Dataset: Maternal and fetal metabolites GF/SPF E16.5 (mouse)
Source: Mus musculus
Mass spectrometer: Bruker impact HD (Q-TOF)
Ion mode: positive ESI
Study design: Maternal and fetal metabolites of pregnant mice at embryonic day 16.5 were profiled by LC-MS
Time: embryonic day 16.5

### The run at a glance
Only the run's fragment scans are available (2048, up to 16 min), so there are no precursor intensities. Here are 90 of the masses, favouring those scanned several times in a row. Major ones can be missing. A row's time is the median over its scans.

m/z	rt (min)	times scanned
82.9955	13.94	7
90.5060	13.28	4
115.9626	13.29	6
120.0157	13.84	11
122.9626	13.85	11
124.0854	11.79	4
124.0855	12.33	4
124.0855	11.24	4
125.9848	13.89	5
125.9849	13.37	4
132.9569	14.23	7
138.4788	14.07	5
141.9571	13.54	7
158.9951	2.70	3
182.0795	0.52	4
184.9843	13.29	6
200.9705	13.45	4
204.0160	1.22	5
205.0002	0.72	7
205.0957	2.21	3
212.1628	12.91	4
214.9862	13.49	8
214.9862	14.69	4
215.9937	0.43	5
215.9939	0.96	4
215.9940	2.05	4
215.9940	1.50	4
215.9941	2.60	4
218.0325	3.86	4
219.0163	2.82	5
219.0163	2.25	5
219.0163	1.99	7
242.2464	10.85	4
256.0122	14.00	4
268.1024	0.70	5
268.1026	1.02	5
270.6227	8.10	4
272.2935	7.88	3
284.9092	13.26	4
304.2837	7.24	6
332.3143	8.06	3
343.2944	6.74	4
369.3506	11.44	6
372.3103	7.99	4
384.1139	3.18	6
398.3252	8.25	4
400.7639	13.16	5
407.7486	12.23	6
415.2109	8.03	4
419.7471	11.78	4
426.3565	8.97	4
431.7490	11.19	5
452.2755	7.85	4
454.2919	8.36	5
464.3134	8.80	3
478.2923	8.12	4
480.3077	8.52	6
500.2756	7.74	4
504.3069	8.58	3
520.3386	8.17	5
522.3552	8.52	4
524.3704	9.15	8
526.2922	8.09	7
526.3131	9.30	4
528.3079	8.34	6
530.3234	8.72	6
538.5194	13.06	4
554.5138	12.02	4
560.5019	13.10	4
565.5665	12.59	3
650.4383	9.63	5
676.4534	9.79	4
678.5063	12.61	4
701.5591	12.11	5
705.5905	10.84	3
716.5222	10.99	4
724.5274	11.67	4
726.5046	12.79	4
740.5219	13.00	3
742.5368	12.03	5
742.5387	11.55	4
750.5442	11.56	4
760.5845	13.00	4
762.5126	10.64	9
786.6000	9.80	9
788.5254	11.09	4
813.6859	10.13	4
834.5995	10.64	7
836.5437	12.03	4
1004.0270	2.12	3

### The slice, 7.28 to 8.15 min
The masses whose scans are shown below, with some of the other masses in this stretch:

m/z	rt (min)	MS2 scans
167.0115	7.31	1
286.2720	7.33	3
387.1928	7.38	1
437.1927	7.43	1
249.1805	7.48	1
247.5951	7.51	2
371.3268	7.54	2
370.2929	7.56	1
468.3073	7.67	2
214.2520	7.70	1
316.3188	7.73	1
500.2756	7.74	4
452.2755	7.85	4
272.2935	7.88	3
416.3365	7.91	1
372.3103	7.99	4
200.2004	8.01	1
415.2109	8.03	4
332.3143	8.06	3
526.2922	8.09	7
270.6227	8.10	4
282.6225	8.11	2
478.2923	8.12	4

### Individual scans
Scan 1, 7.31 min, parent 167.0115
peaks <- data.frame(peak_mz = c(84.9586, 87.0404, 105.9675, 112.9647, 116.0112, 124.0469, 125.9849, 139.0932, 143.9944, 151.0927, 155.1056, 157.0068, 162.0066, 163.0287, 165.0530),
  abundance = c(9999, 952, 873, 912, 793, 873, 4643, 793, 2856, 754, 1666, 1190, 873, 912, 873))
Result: Likely inorganic or metal-containing ion.

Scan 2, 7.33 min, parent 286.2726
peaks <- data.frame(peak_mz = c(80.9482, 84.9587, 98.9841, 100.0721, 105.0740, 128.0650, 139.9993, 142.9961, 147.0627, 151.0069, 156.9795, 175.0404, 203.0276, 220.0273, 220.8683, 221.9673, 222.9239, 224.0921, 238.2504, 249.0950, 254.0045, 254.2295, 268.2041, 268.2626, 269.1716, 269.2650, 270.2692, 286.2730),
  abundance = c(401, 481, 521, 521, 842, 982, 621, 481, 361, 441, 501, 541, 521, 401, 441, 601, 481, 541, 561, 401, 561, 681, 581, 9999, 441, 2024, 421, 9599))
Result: A weak lead: SPB 17:1;O2, C17H35NO2, [M+H]+.
Assigned peaks:
m/z 238.2504 C16H32N+
m/z 268.2626 C17H34NO+
m/z 286.2730 C17H36NO2+ precursor

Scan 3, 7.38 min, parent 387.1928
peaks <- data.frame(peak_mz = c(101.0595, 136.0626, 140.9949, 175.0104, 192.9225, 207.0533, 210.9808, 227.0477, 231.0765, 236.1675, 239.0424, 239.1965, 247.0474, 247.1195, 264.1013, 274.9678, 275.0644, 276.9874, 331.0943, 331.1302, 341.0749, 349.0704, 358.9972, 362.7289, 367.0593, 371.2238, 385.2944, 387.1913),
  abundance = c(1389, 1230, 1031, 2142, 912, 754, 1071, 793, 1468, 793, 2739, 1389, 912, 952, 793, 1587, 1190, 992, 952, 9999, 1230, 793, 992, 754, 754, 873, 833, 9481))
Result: Tentatively C#CCCCCC(=O)NC(=O)CC(NC(=O)CCc1ccc(C)cc1)C(=O)O or a related isomer (C21H26N2O5, [M+H]+).
Assigned peaks:
m/z 101.0595 C5H9O2+
m/z 136.0626 C7H8N2O+•
m/z 207.0533 C13H7N2O+
m/z 231.0765 C12H11N2O3+
m/z 275.0644 C13H11N2O5+
m/z 331.1302 C17H19N2O5+
m/z 387.1913 C21H27N2O5+ precursor
Chance of each structure for C21H26N2O5 [M+H]+:
C#CCCCCC(=O)NC(=O)CC(NC(=O)CCc1ccc(C)cc1)C(=O)O, p=45%
other, p=55%

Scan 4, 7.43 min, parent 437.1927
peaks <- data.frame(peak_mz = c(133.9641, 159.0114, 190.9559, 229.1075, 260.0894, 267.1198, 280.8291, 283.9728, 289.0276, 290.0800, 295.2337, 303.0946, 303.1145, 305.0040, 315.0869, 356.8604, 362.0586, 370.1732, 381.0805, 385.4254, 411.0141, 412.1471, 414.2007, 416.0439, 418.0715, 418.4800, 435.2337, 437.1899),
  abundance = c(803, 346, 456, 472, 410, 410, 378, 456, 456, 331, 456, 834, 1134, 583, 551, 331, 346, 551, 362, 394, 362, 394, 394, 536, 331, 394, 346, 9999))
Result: Tentative composition C24H30NaO6+.

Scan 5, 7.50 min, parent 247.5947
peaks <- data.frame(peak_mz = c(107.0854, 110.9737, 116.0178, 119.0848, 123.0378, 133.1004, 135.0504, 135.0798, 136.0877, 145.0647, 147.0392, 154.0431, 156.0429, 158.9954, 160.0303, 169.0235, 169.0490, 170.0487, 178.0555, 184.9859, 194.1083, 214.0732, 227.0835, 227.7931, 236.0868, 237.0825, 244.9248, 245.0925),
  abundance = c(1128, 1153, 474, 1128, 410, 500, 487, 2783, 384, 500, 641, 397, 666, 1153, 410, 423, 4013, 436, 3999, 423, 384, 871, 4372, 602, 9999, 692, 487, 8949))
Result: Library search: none. No formula scored well.

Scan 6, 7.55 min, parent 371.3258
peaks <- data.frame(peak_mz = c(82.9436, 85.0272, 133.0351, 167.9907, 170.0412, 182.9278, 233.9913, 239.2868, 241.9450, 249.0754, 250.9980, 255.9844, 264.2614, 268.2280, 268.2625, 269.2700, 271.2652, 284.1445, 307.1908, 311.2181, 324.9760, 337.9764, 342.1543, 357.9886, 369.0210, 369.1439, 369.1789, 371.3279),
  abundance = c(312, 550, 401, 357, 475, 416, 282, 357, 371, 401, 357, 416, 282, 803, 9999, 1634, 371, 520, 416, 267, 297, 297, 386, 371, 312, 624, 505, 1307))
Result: Tentative composition C21H43N2O3+.
Assigned peaks:
m/z 85.0272 C4H5O2+
m/z 268.2280 C16H30NO2+
m/z 268.2625 C17H34NO+
m/z 371.3279 C21H43N2O3+ precursor

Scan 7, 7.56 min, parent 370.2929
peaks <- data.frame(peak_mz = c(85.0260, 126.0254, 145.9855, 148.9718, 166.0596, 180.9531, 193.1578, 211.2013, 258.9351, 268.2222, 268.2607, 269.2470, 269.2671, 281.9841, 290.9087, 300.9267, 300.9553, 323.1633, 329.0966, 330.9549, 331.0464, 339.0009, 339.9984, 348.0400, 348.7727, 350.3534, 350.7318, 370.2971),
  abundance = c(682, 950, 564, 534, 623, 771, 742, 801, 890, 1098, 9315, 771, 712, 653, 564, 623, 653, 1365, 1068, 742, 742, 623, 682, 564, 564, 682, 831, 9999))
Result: Tentative composition C21H40NO4+. A better scan would help confirm this.
Assigned peaks:
m/z 193.1578 C13H21O+
m/z 268.2607 C17H34NO+
m/z 269.2470 C17H33O2+
m/z 370.2971 C21H40NO4+ precursor

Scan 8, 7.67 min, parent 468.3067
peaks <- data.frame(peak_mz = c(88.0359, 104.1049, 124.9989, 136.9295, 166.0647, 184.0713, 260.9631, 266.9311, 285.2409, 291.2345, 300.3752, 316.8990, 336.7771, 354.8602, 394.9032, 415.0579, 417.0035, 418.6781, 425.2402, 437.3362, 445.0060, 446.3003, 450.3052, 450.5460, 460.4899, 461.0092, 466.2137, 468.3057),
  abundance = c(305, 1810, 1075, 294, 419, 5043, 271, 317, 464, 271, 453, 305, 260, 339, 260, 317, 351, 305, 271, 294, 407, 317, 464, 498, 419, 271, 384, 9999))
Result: Ion formula C22H47NO7P+; adduct and structure open. Likely class: Glycerophospholipids.
Assigned peaks:
m/z 124.9989 C2H6O4P+
m/z 166.0647 C12H8N+
m/z 285.2409 C17H33O3+
m/z 468.3057 C22H47NO7P+ precursor

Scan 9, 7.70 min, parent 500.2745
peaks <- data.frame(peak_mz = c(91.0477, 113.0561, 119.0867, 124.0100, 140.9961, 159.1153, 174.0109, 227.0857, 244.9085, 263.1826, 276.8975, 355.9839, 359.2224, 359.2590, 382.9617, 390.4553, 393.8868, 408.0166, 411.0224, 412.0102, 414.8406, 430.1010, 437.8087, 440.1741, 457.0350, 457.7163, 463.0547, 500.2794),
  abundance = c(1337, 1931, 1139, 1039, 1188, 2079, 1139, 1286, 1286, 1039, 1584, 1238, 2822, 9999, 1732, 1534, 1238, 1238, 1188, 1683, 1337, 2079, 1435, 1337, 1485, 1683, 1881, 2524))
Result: Lipid: LPE 20:5 (C25H42NO7P, [M+H]+). Double-bond position and branching are not determined.
Assigned peaks:
m/z 159.1153 C12H15+
m/z 227.0857 C18H11+
m/z 359.2224 C22H31O4+
m/z 359.2590 C23H35O3+
m/z 500.2794 C25H43NO7P+ precursor

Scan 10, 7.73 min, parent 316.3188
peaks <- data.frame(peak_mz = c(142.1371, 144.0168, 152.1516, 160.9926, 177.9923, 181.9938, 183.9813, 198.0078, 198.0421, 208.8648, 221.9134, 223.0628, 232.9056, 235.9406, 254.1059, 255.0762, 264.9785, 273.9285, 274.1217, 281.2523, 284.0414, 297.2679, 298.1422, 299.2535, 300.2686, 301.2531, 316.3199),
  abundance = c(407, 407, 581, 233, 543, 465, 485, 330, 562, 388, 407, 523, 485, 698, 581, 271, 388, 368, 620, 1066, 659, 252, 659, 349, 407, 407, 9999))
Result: Tentative composition C19H42NO2+. A better scan would help confirm this.

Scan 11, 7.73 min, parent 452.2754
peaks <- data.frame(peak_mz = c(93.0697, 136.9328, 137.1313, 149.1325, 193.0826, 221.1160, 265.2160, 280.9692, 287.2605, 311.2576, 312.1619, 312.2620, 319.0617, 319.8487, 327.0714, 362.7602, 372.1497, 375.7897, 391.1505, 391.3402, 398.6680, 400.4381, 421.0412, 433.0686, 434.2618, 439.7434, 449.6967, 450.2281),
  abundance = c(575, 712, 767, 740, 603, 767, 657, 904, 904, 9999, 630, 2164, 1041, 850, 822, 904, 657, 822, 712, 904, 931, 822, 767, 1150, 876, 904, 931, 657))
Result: [M+H]+ of LPE 16:1, C21H42NO7P (rule-based lipid annotation).
Assigned peaks:
m/z 93.0697 C7H9+
m/z 137.1313 C10H17+
m/z 149.1325 C11H17+
m/z 221.1160 C13H17O3+
m/z 265.2160 C17H29O2+
m/z 311.2576 C19H35O3+

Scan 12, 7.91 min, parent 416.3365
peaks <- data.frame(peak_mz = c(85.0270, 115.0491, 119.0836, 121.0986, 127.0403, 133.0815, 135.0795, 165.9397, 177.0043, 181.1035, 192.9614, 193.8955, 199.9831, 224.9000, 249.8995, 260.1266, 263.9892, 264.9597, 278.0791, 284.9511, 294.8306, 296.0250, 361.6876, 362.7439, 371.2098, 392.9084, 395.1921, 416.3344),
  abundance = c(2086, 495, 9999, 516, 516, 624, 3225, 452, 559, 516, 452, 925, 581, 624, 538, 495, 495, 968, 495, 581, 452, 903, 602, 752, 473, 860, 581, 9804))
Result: Ion formula C23H46NO5+; adduct and structure open. A better scan would help confirm this.

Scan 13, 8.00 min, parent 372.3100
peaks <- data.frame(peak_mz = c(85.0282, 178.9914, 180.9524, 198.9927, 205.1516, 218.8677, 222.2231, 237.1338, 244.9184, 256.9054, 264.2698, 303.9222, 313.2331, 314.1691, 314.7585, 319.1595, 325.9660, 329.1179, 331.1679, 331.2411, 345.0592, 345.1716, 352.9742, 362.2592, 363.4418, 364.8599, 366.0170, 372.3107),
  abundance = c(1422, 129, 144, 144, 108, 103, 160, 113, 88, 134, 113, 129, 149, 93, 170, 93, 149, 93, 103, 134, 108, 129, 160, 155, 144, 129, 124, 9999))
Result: Tentative composition C21H42NO4+. Likely class: Fatty Acyls.
Assigned peaks:
m/z 85.0282 C4H5O2+
m/z 372.3107 C21H42NO4+ precursor

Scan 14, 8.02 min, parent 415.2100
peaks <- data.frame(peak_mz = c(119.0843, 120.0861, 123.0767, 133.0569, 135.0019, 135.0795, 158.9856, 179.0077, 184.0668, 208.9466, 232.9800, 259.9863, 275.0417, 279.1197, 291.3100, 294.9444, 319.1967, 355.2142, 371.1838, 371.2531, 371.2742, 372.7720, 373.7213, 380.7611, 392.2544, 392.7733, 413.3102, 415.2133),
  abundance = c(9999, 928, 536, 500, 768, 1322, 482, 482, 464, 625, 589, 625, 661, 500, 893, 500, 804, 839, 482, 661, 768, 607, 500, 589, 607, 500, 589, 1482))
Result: Tentative composition C24H31O6+.
Assigned peaks:
m/z 119.0843 C9H11+
m/z 135.0795 C9H11O+
m/z 371.1838 C22H27O5+
m/z 415.2133 C24H31O6+ precursor

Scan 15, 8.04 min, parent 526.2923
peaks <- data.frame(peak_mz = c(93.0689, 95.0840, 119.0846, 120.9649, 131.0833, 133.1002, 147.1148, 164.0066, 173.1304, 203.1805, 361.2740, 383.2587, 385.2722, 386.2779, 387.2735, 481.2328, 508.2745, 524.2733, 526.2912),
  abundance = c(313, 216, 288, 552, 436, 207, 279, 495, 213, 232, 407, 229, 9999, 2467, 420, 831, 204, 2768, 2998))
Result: LPE 22:6, C27H44NO7P, [M+H]+; lysophosphatidylethanolamine by its class-specific fragments.
Assigned peaks:
m/z 361.2740 C23H37O3+
m/z 385.2722 C25H37O3+
m/z 481.2328 C25H38O7P+
m/z 526.2912 C27H45NO7P+ precursor

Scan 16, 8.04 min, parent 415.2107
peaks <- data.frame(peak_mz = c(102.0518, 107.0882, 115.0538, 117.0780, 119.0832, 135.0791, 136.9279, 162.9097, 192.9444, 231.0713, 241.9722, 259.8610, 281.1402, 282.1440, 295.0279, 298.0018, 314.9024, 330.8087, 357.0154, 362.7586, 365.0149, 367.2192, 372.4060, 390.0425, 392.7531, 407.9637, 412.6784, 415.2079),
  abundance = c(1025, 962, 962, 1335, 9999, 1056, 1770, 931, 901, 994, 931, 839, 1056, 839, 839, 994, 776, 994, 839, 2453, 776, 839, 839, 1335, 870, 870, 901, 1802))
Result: Tentative composition C24H31O6+. Some main peaks are unassigned, so the spectrum may be mixed.

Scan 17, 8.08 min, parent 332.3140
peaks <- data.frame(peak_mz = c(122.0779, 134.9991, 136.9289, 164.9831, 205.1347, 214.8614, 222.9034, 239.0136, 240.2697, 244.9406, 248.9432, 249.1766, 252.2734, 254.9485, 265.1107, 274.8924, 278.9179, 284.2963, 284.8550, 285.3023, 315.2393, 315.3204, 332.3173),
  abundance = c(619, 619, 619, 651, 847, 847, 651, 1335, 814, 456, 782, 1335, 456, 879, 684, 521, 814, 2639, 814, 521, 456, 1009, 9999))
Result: Ion formula C19H42NO3+; adduct and structure open. A better scan would help confirm this.

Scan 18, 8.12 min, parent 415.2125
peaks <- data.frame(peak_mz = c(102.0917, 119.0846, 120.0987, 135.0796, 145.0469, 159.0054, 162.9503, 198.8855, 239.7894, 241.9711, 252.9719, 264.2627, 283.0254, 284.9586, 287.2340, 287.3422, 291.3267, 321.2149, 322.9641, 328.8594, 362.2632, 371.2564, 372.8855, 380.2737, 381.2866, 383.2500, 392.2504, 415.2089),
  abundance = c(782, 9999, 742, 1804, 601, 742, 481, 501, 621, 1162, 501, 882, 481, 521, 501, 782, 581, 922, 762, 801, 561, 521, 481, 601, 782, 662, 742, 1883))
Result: Likely formula C24H30O6 ([M+H]+, ion C24H31O6+). A better scan would help confirm this.
Assigned peaks:
m/z 119.0846 C9H11+
m/z 135.0796 C9H11O+
m/z 415.2089 C24H31O6+ precursor

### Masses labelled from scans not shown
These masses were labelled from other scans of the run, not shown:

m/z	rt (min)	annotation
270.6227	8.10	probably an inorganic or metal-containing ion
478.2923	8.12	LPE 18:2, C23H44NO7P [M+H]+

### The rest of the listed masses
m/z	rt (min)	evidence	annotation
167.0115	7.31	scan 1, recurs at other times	probably an inorganic or metal-containing ion (perhaps background, or a peak's tail)
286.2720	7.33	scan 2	tentatively SPB 17:1;O2, C17H35NO2 [M+H]+
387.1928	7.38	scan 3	tentatively C#CCCCCC(=O)NC(=O)CC(NC(=O)CCc1ccc(C)cc1)C(=O)O or an isomer, C21H26N2O5 [M+H]+
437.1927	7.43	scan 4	tentatively C24H30NaO6+
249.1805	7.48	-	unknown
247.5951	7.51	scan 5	unknown
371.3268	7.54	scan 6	tentatively C21H43N2O3+
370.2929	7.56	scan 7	tentatively C21H40NO4+
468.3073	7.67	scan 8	C22H47NO7P+
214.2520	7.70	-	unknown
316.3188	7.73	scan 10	tentatively C19H42NO2+
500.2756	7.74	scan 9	LPE 20:5, C25H42NO7P [M+H]+
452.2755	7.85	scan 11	LPE 16:1, C21H42NO7P [M+H]+
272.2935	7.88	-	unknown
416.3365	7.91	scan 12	probably C23H46NO5+
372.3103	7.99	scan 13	tentatively C21H42NO4+
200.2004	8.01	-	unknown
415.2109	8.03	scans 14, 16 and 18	probably C24H30O6 [M+H]+
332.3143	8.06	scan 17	probably C19H42NO3+
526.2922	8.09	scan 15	LPE 22:6, C27H44NO7P [M+H]+
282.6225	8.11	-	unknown